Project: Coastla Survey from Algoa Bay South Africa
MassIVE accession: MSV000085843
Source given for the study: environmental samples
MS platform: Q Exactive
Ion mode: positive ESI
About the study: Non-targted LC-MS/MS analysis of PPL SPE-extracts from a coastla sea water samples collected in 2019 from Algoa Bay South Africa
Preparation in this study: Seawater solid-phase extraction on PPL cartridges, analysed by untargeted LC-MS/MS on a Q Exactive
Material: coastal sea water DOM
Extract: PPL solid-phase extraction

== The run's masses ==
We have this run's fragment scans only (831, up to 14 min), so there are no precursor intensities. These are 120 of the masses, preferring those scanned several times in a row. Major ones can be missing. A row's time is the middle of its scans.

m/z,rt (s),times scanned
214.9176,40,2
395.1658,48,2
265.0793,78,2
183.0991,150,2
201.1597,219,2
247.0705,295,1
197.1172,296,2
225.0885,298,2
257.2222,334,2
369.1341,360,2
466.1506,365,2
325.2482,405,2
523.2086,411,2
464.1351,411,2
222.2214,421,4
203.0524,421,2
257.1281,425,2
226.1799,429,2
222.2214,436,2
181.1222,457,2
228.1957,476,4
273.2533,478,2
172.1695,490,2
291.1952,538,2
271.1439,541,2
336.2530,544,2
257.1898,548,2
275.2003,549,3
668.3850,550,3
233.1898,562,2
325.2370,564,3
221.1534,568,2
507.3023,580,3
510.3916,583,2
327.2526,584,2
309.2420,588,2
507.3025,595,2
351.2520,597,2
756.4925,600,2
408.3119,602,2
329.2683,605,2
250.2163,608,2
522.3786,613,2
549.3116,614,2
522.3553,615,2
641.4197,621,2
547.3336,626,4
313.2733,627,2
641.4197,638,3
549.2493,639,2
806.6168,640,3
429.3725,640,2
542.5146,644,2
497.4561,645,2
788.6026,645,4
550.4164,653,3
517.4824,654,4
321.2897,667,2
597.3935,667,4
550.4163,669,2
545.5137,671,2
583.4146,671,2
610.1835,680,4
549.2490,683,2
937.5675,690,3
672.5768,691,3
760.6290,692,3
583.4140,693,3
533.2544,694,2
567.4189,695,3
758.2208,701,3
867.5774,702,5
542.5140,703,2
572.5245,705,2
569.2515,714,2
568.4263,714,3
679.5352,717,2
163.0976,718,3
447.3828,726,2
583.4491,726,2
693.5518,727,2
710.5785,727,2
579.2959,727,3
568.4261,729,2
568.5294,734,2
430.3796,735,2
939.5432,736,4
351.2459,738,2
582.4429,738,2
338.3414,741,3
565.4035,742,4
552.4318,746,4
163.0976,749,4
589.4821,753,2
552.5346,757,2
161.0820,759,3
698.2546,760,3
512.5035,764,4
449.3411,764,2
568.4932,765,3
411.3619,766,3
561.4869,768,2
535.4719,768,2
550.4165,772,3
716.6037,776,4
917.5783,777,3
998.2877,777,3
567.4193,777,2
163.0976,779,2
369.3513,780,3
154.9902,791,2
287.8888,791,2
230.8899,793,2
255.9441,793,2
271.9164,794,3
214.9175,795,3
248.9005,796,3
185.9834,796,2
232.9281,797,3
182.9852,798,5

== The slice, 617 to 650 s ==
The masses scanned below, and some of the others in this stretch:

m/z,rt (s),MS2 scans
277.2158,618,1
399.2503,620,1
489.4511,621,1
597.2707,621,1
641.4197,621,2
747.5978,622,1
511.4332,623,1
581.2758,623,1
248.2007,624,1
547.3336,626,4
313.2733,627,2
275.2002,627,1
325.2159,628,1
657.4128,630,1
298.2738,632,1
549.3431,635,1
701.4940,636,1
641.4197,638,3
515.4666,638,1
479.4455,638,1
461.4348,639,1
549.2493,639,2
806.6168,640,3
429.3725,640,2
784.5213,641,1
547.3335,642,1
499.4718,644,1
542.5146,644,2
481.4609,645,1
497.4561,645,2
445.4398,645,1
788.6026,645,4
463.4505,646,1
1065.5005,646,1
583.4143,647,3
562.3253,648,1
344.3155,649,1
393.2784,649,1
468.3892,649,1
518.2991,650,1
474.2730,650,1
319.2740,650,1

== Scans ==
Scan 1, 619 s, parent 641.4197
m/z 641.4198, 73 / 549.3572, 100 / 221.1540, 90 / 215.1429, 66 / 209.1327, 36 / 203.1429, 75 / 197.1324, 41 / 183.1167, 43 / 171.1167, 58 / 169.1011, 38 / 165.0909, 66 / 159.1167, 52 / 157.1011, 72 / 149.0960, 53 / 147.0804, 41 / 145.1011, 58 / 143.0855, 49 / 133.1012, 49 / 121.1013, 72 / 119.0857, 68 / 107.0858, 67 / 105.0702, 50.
The ion is C42H57O5+.
Assigned peaks: 105.0702 C8H9+ | 107.0858 C8H11+ | 119.0857 C9H11+ | 133.1012 C10H13+ | 143.0855 C11H11+ | 145.1011 C11H13+ | 147.0804 C10H11O+ | 149.0960 C10H13O+ | 157.1011 C12H13+ | 159.1167 C12H15+ | 165.0909 C10H13O2+ | 169.1011 C13H13+ | 171.1167 C13H15+ | 183.1167 C14H15+ | 197.1324 C15H17+ | 203.1429 C14H19O+ | 209.1327 C16H17+ | 215.1429 C15H19O+ | 221.1540 C14H21O2+ | 549.3572 C35H49O5+ (loss of C7H8) | 641.4198 C42H57O5+ precursor
Ranked candidates for C42H58O6 [M+H-H2O]+: Fucoxanthin, CC(=O)OC1CC(C)(C)C(=C=CC(C)=CC=CC(C)=CC=CC=C(C)C=CC=C(C)C(=O)CC23OC2(C)CC(O)CC3(C)C)C(C)(O)C1, p=0.23 | not listed, p=0.77

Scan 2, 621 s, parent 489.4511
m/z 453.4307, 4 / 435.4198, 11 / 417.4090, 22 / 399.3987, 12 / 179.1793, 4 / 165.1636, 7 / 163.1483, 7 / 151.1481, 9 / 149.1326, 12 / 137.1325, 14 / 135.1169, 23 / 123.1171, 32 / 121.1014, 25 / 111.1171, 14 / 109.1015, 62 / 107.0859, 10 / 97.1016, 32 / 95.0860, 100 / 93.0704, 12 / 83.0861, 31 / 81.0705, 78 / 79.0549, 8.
Likely formula C29H60O5 ([M+H]+, ion C29H61O5+). Class: Fatty Acyls.
Assigned peaks: 79.0549 C6H7+ | 81.0705 C6H9+ | 83.0861 C6H11+ | 93.0704 C7H9+ | 95.0860 C7H11+ | 97.1016 C7H13+ | 107.0859 C8H11+ | 109.1015 C8H13+ | 111.1171 C8H15+ | 123.1171 C9H15+ | 135.1169 C10H15+ | 137.1325 C10H17+ | 149.1326 C11H17+ | 151.1481 C11H19+ | 163.1483 C12H19+ | 165.1636 C12H21+ | 179.1793 C13H23+ | 399.3987 C29H51+ | 417.4090 C29H53O+ | 435.4198 C29H55O2+ (loss of 3 H2O) | 453.4307 C29H57O3+ (loss of 2 H2O)

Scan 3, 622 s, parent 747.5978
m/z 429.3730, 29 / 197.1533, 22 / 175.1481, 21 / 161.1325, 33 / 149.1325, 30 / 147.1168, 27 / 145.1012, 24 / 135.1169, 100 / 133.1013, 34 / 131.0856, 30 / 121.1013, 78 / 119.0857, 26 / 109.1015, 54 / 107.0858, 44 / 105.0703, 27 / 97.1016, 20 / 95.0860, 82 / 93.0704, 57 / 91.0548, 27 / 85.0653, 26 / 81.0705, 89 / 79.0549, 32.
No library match. Candidate ion formulas, none certain: C42H83O10+ 0.89. Top candidate: [M+H]+ of C42H82O10. If C42H83O10+: fragment formulas: 197.1533 C12H21O2+, 175.1481 C13H19+, 161.1325 C12H17+, 149.1325 C11H17+, 147.1168 C11H15+, 145.1012 C11H13+, 135.1169 C10H15+, 133.1013 C10H13+, 131.0856 C10H11+, 119.0857 C9H11+, 109.1015 C8H13+, 107.0858 C8H11+, 105.0703 C8H9+, 97.1016 C7H13+, 95.0860 C7H11+, 93.0704 C7H9+, 91.0548 C7H7+, 85.0653 C5H9O+, 81.0705 C6H9+, 79.0549 C6H7+.

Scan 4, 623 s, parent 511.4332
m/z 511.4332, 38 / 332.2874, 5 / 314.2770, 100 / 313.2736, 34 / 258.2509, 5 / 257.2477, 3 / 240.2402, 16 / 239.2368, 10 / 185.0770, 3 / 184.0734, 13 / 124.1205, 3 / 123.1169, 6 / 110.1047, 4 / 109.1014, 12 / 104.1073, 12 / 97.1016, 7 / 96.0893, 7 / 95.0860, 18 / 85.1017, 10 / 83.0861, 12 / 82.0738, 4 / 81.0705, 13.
Appears at about the same time as scan 2, and together they fit one molecule, C29H60O5, as [M+H]+ there and [M+Na]+ here. The ion is then C29H60NaO5+.

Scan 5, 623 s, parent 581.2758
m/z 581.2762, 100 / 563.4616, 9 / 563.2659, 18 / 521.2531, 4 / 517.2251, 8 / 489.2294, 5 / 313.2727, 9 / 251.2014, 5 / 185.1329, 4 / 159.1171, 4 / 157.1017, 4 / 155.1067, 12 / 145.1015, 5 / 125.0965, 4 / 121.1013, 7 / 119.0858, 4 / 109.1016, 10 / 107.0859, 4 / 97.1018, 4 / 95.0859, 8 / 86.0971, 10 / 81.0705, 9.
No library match. Formula: undetermined. Neutral losses: H2O to 563.2659. Fragments with one fitting formula: 159.1171 C12H15+, 157.1017 C12H13+, 155.1067 C9H15O2+, 145.1015 C11H13+, 125.0965 C8H13O+, 119.0858 C9H11+, 109.1016 C8H13+, 107.0859 C8H11+, 97.1018 C7H13+, 95.0859 C7H11+.

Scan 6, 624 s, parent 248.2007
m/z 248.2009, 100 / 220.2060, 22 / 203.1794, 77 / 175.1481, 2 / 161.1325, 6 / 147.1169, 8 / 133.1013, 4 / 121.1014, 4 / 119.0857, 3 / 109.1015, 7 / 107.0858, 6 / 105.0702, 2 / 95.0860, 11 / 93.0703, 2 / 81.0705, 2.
Likely formula C16H25NO ([M+H]+, ion C16H26NO+).
Assigned peaks: 95.0860 C7H11+ | 107.0858 C8H11+ | 109.1015 C8H13+ | 119.0857 C9H11+ | 133.1013 C10H13+ | 147.1169 C11H15+ | 161.1325 C12H17+ (loss of C4H9NO) | 203.1794 C15H23+ (loss of CH3NO) | 220.2060 C15H26N+ (loss of CO) | 248.2009 C16H26NO+ precursor
Ranked candidates for C16H25NO [M+H]+: CC12CCCC3(C1)C(NC=O)=CC(C)(C)C3CC2, p=0.28 | C=C(C)C1CCC2(C)CCCC(=C)C2C1NC=O (in silico), p=0.04 | not listed, p=0.68

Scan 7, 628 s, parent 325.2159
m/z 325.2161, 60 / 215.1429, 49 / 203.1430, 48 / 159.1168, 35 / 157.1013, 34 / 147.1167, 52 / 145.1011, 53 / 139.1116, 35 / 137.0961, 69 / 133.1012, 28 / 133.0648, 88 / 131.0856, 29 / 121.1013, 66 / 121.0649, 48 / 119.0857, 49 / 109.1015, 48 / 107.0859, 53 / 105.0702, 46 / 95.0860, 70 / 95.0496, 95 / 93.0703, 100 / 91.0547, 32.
The ion is C22H29O2+.
Assigned peaks: 91.0547 C7H7+ | 93.0703 C7H9+ | 95.0496 C6H7O+ | 95.0860 C7H11+ | 105.0702 C8H9+ | 107.0859 C8H11+ | 109.1015 C8H13+ | 119.0857 C9H11+ | 121.0649 C8H9O+ | 131.0856 C10H11+ | 133.0648 C9H9O+ | 133.1012 C10H13+ | 137.0961 C9H13O+ | 139.1116 C9H15O+ | 145.1011 C11H13+ | 147.1167 C11H15+ | 157.1013 C12H13+ | 159.1168 C12H15+ | 203.1430 C14H19O+ | 215.1429 C15H19O+ | 325.2161 C22H29O2+ precursor

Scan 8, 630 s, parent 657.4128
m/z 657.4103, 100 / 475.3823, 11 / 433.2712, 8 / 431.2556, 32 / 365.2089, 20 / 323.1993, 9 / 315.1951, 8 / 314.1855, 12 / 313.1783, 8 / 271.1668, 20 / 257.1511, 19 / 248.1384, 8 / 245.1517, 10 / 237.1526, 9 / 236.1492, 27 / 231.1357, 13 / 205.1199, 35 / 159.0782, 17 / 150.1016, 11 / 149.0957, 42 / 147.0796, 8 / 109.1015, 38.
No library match. Formula: undetermined. Fragments with one fitting formula: 109.1015 C8H13+.

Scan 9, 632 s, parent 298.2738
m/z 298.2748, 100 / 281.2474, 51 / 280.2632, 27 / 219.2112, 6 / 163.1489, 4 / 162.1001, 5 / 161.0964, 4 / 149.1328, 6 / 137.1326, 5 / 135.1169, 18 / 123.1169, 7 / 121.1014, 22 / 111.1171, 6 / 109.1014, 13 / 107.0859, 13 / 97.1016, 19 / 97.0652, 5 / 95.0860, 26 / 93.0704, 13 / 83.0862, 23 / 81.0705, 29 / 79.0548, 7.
A weak lead: NAE 16:1, C18H35NO2, [M+H]+.
Assigned peaks: 79.0548 C6H7+ | 81.0705 C6H9+ | 83.0862 C6H11+ | 93.0704 C7H9+ | 95.0860 C7H11+ | 97.0652 C6H9O+ | 97.1016 C7H13+ | 107.0859 C8H11+ | 109.1014 C8H13+ | 111.1171 C8H15+ | 123.1169 C9H15+ | 135.1169 C10H15+ | 137.1326 C10H17+ | 149.1328 C11H17+ | 163.1489 C12H19+ | 219.2112 C16H27+ | 280.2632 C18H34NO+ (loss of H2O) | 281.2474 C18H33O2+ (loss of NH3) | 298.2748 C18H36NO2+ precursor

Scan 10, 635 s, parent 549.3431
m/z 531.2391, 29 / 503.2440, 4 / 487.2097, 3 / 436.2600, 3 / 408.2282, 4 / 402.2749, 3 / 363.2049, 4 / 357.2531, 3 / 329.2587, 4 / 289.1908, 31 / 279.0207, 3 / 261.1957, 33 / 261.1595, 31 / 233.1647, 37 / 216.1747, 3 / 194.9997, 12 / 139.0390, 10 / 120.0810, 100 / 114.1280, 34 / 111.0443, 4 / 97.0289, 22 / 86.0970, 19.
Likely formula C32H44N4O4 ([M+H]+, ion C32H45N4O4+).
Assigned peaks: 86.0970 C5H12N+ | 97.0289 C5H5O2+ | 111.0443 C6H7O2+ | 114.1280 C7H16N+ | 120.0810 C8H10N+ | 139.0390 C7H7O3+ | 233.1647 C14H21N2O+ | 261.1595 C15H21N2O2+ | 261.1957 C16H25N2O+ | 289.1908 C17H25N2O2+ | 329.2587 C21H33N2O+ | 408.2282 C24H30N3O3+

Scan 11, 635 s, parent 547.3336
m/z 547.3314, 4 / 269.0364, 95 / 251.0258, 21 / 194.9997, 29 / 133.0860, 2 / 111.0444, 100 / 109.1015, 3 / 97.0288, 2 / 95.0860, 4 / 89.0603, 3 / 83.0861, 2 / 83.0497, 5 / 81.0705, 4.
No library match. Candidate ion formulas, none certain: C35H48O3P+ 0.12. Fragments with one fitting formula: 111.0444 C6H7O2+.

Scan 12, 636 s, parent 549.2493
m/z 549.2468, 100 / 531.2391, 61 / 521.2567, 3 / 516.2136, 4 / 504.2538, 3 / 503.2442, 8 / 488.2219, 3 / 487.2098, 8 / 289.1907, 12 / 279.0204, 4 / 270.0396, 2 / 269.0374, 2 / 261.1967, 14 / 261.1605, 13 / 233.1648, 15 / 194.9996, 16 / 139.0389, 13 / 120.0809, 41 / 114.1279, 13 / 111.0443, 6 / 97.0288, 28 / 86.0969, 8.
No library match. Formula: undetermined. Neutral losses: H2O to 531.2391, CH2O2 to 503.2442. Fragments with one fitting formula: 139.0389 C7H7O3+, 120.0809 C8H10N+, 114.1279 C7H16N+, 111.0443 C6H7O2+, 97.0288 C5H5O2+, 86.0969 C5H12N+.

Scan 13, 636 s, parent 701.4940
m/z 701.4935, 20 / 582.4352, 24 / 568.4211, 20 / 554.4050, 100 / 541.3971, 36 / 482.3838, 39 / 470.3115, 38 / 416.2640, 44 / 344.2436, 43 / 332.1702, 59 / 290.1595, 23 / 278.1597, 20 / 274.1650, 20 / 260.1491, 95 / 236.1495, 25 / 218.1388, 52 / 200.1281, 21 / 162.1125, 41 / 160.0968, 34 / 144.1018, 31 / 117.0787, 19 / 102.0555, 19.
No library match. Candidate ion formulas, none certain: C37H69N2O10+ 0.28. Fragments with one fitting formula: 162.1125 C7H16NO3+, 160.0968 C7H14NO3+, 144.1018 C7H14NO2+, 102.0555 C4H8NO2+.

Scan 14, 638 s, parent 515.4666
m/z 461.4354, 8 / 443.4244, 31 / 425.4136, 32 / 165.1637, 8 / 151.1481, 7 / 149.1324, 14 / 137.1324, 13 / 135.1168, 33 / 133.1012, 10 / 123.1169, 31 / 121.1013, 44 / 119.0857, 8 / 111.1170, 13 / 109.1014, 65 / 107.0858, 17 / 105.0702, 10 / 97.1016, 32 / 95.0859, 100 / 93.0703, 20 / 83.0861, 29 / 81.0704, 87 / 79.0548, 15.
Likely formula C31H62O5 ([M+H]+, ion C31H63O5+).
Assigned peaks: 79.0548 C6H7+ | 81.0704 C6H9+ | 83.0861 C6H11+ | 93.0703 C7H9+ | 95.0859 C7H11+ | 97.1016 C7H13+ | 105.0702 C8H9+ | 107.0858 C8H11+ | 109.1014 C8H13+ | 111.1170 C8H15+ | 119.0857 C9H11+ | 123.1169 C9H15+ | 133.1012 C10H13+ | 135.1168 C10H15+ | 137.1324 C10H17+ | 149.1324 C11H17+ | 151.1481 C11H19+ | 165.1637 C12H21+ | 443.4244 C31H55O+ | 461.4354 C31H57O2+ (loss of 3 H2O)
Ranked candidates for C31H62O5 [M+H]+: 2-[2,2,3,3-tetrakis(2-hydroxyethyl)cyclohenicosyl]ethanol, OCCC1CCCCCCCCCCCCCCCCCCC(CCO)(CCO)C1(CCO)CCO, p=0.15 | [2,2,3,3-tetrakis(hydroxymethyl)cyclohexacosyl]methanol, OCC1CCCCCCCCCCCCCCCCCCCCCCCC(CO)(CO)C1(CO)CO, p=0.06 | not listed, p=0.79

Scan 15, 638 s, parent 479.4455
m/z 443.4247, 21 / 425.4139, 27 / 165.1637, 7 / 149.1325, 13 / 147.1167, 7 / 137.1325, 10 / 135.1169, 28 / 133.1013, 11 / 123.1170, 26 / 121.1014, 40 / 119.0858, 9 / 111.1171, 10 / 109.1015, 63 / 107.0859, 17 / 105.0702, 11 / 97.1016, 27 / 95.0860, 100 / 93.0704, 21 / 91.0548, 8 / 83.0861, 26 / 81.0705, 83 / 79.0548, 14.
Elutes with scan 14, and the two masses fit one molecule, C31H62O5, as [M+H]+ there and [M+H-2H2O]+ here. That would make the ion C31H59O3+.
Assigned peaks: 79.0548 C6H7+ | 81.0705 C6H9+ | 83.0861 C6H11+ | 91.0548 C7H7+ | 93.0704 C7H9+ | 95.0860 C7H11+ | 97.1016 C7H13+ | 105.0702 C8H9+ | 107.0859 C8H11+ | 109.1015 C8H13+ | 111.1171 C8H15+ | 119.0858 C9H11+ | 123.1170 C9H15+ | 133.1013 C10H13+ | 135.1169 C10H15+ | 137.1325 C10H17+ | 147.1167 C11H15+ | 149.1325 C11H17+ | 165.1637 C12H21+ | 425.4139 C31H53+ (loss of 3 H2O) | 443.4247 C31H55O+ (loss of 2 H2O)

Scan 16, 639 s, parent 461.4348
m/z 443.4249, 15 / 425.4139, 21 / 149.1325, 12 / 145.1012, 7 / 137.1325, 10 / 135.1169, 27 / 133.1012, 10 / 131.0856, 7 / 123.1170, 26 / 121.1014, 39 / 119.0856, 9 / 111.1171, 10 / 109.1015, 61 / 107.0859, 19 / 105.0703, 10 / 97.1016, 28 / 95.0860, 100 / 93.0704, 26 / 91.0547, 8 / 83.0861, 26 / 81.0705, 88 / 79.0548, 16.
The ion is C31H57O2+.
Assigned peaks: 79.0548 C6H7+ | 81.0705 C6H9+ | 83.0861 C6H11+ | 91.0547 C7H7+ | 93.0704 C7H9+ | 95.0860 C7H11+ | 97.1016 C7H13+ | 105.0703 C8H9+ | 107.0859 C8H11+ | 109.1015 C8H13+ | 111.1171 C8H15+ | 119.0856 C9H11+ | 123.1170 C9H15+ | 131.0856 C10H11+ | 133.1012 C10H13+ | 135.1169 C10H15+ | 137.1325 C10H17+ | 145.1012 C11H13+ | 149.1325 C11H17+ | 425.4139 C31H53+ (loss of 2 H2O) | 443.4249 C31H55O+ (loss of H2O)

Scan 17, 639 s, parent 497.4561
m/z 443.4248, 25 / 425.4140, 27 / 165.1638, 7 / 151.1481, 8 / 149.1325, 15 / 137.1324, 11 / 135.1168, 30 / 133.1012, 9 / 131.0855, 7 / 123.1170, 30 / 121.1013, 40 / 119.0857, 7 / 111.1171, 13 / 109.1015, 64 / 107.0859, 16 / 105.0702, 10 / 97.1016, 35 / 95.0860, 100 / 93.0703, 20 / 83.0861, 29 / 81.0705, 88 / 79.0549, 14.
The ion is C31H61O4+.
Assigned peaks: 79.0549 C6H7+ | 81.0705 C6H9+ | 83.0861 C6H11+ | 93.0703 C7H9+ | 95.0860 C7H11+ | 97.1016 C7H13+ | 105.0702 C8H9+ | 107.0859 C8H11+ | 109.1015 C8H13+ | 111.1171 C8H15+ | 119.0857 C9H11+ | 123.1170 C9H15+ | 131.0855 C10H11+ | 133.1012 C10H13+ | 135.1168 C10H15+ | 137.1324 C10H17+ | 149.1325 C11H17+ | 151.1481 C11H19+ | 165.1638 C12H21+ | 425.4140 C31H53+ | 443.4248 C31H55O+ (loss of 3 H2O)

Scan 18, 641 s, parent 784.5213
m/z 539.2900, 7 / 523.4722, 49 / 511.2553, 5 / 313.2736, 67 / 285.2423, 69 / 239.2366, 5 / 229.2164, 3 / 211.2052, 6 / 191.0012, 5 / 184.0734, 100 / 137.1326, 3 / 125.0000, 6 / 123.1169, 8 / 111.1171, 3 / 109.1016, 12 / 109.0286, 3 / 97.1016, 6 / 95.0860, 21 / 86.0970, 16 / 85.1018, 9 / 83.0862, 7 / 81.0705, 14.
The ion is best explained as C39H78NO12S+.
Assigned peaks: 81.0705 C6H9+ | 83.0862 C6H11+ | 85.1018 C6H13+ | 86.0970 C5H12N+ | 95.0860 C7H11+ | 97.1016 C7H13+ | 109.1016 C8H13+ | 123.1169 C9H15+ | 191.0012 C6H7O5S+ | 211.2052 C14H27O+ | 239.2366 C16H31O+ | 285.2423 C17H33O3+ | 313.2736 C19H37O3+ | 523.4722 C33H63O4+ | 539.2900 C25H47O10S+

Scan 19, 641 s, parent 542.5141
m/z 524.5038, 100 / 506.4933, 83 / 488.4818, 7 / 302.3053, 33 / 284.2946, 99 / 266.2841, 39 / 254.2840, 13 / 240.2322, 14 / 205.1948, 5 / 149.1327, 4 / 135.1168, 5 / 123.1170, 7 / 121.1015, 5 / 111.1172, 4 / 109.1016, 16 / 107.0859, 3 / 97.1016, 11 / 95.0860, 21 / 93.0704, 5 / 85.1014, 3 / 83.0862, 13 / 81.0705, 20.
Likely formula C33H67NO4 ([M+H]+, ion C33H68NO4+). Class: Sphingolipids.
Assigned peaks: 81.0705 C6H9+ | 83.0862 C6H11+ | 93.0704 C7H9+ | 95.0860 C7H11+ | 97.1016 C7H13+ | 109.1016 C8H13+ | 111.1172 C8H15+ | 123.1170 C9H15+ | 135.1168 C10H15+ | 149.1327 C11H17+ | 205.1948 C15H25+ | 240.2322 C15H30NO+ | 254.2840 C17H36N+ | 266.2841 C18H36N+ | 284.2946 C18H38NO+ | 302.3053 C18H40NO2+ | 506.4933 C33H64NO2+ (loss of 2 H2O) | 524.5038 C33H66NO3+ (loss of H2O)

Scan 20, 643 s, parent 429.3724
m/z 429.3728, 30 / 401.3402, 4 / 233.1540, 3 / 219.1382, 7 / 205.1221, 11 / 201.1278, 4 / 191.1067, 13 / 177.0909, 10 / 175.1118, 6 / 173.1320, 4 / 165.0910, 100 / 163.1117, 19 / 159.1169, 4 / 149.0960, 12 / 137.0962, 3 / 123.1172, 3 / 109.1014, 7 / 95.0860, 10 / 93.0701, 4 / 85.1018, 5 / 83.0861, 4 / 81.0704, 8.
The ion is C29H49O2+. Class: Prenol lipids.
Assigned peaks: 81.0704 C6H9+ | 83.0861 C6H11+ | 85.1018 C6H13+ | 93.0701 C7H9+ | 95.0860 C7H11+ | 109.1014 C8H13+ | 149.0960 C10H13O+ | 163.1117 C11H15O+ | 165.0910 C10H13O2+ | 173.1320 C13H17+ | 175.1118 C12H15O+ | 177.0909 C11H13O2+ | 191.1067 C12H15O2+ | 201.1278 C14H17O+ | 205.1221 C13H17O2+ | 219.1382 C14H19O2+ | 429.3728 C29H49O2+ precursor

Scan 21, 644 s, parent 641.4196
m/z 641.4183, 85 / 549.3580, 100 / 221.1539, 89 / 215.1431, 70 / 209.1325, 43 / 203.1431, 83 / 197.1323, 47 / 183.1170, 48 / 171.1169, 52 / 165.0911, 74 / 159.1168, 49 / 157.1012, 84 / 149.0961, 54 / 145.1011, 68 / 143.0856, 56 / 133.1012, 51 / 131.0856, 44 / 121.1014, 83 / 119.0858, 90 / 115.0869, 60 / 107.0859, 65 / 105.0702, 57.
The ion is C42H57O5+.
Assigned peaks: 105.0702 C8H9+ | 107.0859 C8H11+ | 119.0858 C9H11+ | 131.0856 C10H11+ | 133.1012 C10H13+ | 143.0856 C11H11+ | 145.1011 C11H13+ | 149.0961 C10H13O+ | 157.1012 C12H13+ | 159.1168 C12H15+ | 165.0911 C10H13O2+ | 171.1169 C13H15+ | 183.1170 C14H15+ | 197.1323 C15H17+ | 203.1431 C14H19O+ | 209.1325 C16H17+ | 215.1431 C15H19O+ | 221.1539 C14H21O2+ | 549.3580 C35H49O5+ (loss of C7H8) | 641.4183 C42H57O5+ precursor
Ranked candidates for C42H58O6 [M+H-H2O]+: Fucoxanthin, CC(=O)OC1CC(C)(C)C(=C=CC(C)=CC=CC(C)=CC=CC=C(C)C=CC=C(C)C(=O)CC23OC2(C)CC(O)CC3(C)C)C(C)(O)C1, p=0.23 | not listed, p=0.77

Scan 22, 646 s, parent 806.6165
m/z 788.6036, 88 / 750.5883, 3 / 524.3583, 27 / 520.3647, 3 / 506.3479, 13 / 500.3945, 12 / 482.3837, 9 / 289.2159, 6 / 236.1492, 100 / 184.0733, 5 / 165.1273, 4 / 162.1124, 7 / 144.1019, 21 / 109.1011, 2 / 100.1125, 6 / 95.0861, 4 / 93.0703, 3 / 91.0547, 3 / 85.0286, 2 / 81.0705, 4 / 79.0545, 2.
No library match. Formula: undetermined. Fragments with one fitting formula: 162.1124 C7H16NO3+, 144.1019 C7H14NO2+, 100.1125 C6H14N+.

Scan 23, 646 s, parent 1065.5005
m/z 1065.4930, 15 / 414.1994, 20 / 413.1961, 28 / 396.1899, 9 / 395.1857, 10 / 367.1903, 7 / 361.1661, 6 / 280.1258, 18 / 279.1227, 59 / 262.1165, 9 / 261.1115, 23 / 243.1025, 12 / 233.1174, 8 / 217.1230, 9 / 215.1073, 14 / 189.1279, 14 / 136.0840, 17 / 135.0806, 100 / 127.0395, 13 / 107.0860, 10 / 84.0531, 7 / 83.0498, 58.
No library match. Formula: undetermined. Fragments with one fitting formula: 135.0806 C9H11O+, 127.0395 C6H7O3+, 107.0860 C8H11+, 83.0498 C5H7O+.

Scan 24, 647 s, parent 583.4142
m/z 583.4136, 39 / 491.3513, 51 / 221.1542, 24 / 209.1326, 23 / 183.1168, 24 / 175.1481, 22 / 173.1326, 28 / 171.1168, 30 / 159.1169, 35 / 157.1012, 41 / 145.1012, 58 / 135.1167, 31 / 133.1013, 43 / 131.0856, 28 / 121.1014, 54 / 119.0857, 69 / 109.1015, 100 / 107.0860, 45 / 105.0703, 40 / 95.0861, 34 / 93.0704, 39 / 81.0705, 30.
Best ion formula, uncertain: C40H55O3+.
Assigned peaks: 81.0705 C6H9+ | 93.0704 C7H9+ | 95.0861 C7H11+ | 105.0703 C8H9+ | 107.0860 C8H11+ | 109.1015 C8H13+ | 119.0857 C9H11+ | 131.0856 C10H11+ | 133.1013 C10H13+ | 135.1167 C10H15+ | 145.1012 C11H13+ | 157.1012 C12H13+ | 159.1169 C12H15+ | 171.1168 C13H15+ | 173.1326 C13H17+ | 175.1481 C13H19+ | 183.1168 C14H15+ | 209.1326 C16H17+ | 221.1542 C14H21O2+ | 583.4136 C40H55O3+ precursor

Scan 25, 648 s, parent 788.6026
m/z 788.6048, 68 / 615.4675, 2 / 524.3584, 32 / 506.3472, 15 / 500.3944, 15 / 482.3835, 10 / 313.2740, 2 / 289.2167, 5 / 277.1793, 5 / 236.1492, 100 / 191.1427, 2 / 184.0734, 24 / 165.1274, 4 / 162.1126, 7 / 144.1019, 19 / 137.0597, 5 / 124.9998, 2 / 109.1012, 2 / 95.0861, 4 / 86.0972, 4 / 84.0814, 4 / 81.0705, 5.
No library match. Formula: undetermined. Fragments with one fitting formula: 162.1126 C7H16NO3+, 144.1019 C7H14NO2+.

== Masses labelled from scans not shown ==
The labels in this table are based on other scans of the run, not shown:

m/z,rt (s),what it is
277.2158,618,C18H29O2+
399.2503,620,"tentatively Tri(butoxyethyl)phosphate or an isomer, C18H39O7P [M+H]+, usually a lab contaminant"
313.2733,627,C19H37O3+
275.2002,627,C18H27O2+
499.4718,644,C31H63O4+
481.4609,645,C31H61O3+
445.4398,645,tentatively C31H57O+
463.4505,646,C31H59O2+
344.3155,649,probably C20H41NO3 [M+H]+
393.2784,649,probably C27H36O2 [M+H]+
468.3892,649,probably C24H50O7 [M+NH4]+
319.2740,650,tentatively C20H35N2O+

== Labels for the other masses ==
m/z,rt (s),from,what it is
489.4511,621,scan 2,probably C29H60O5 [M+H]+
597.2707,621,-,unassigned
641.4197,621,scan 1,C42H57O5+
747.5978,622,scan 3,unassigned
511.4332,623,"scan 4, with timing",probably [M+Na]+ of the molecule that gives 489.4511 (C29H60O5)
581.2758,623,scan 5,unassigned
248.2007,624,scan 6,probably C16H25NO [M+H]+
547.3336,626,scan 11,unassigned
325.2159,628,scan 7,C22H29O2+
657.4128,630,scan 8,unassigned
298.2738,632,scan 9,"tentatively NAE 16:1, C18H35NO2 [M+H]+"
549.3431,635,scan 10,probably C32H44N4O4 [M+H]+
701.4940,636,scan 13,unassigned
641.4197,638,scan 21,C42H57O5+
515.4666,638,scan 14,probably C31H62O5 [M+H]+
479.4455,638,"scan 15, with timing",probably [M+H-2H2O]+ of the molecule that gives 515.4666 (C31H62O5)
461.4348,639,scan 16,C31H57O2+
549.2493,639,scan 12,unassigned
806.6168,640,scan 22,unassigned
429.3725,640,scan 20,C29H49O2+
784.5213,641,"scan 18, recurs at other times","C39H78NO12S+ (perhaps background, or a peak's tail)"
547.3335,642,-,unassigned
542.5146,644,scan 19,probably C33H67NO4 [M+H]+
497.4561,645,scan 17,C31H61O4+
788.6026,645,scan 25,unassigned
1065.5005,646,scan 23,unassigned
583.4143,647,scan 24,tentatively C40H55O3+
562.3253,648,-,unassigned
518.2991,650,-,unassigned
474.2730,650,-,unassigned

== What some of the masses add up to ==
- At 621 s, 2 masses probably come from one molecule, C29H60O5: 489.4511 [M+H]+ and 511.4332 [M+Na]+.
- At 638 s, 2 masses probably come from one molecule, C31H62O5: 515.4666 [M+H]+ and 479.4455 [M+H-2H2O]+.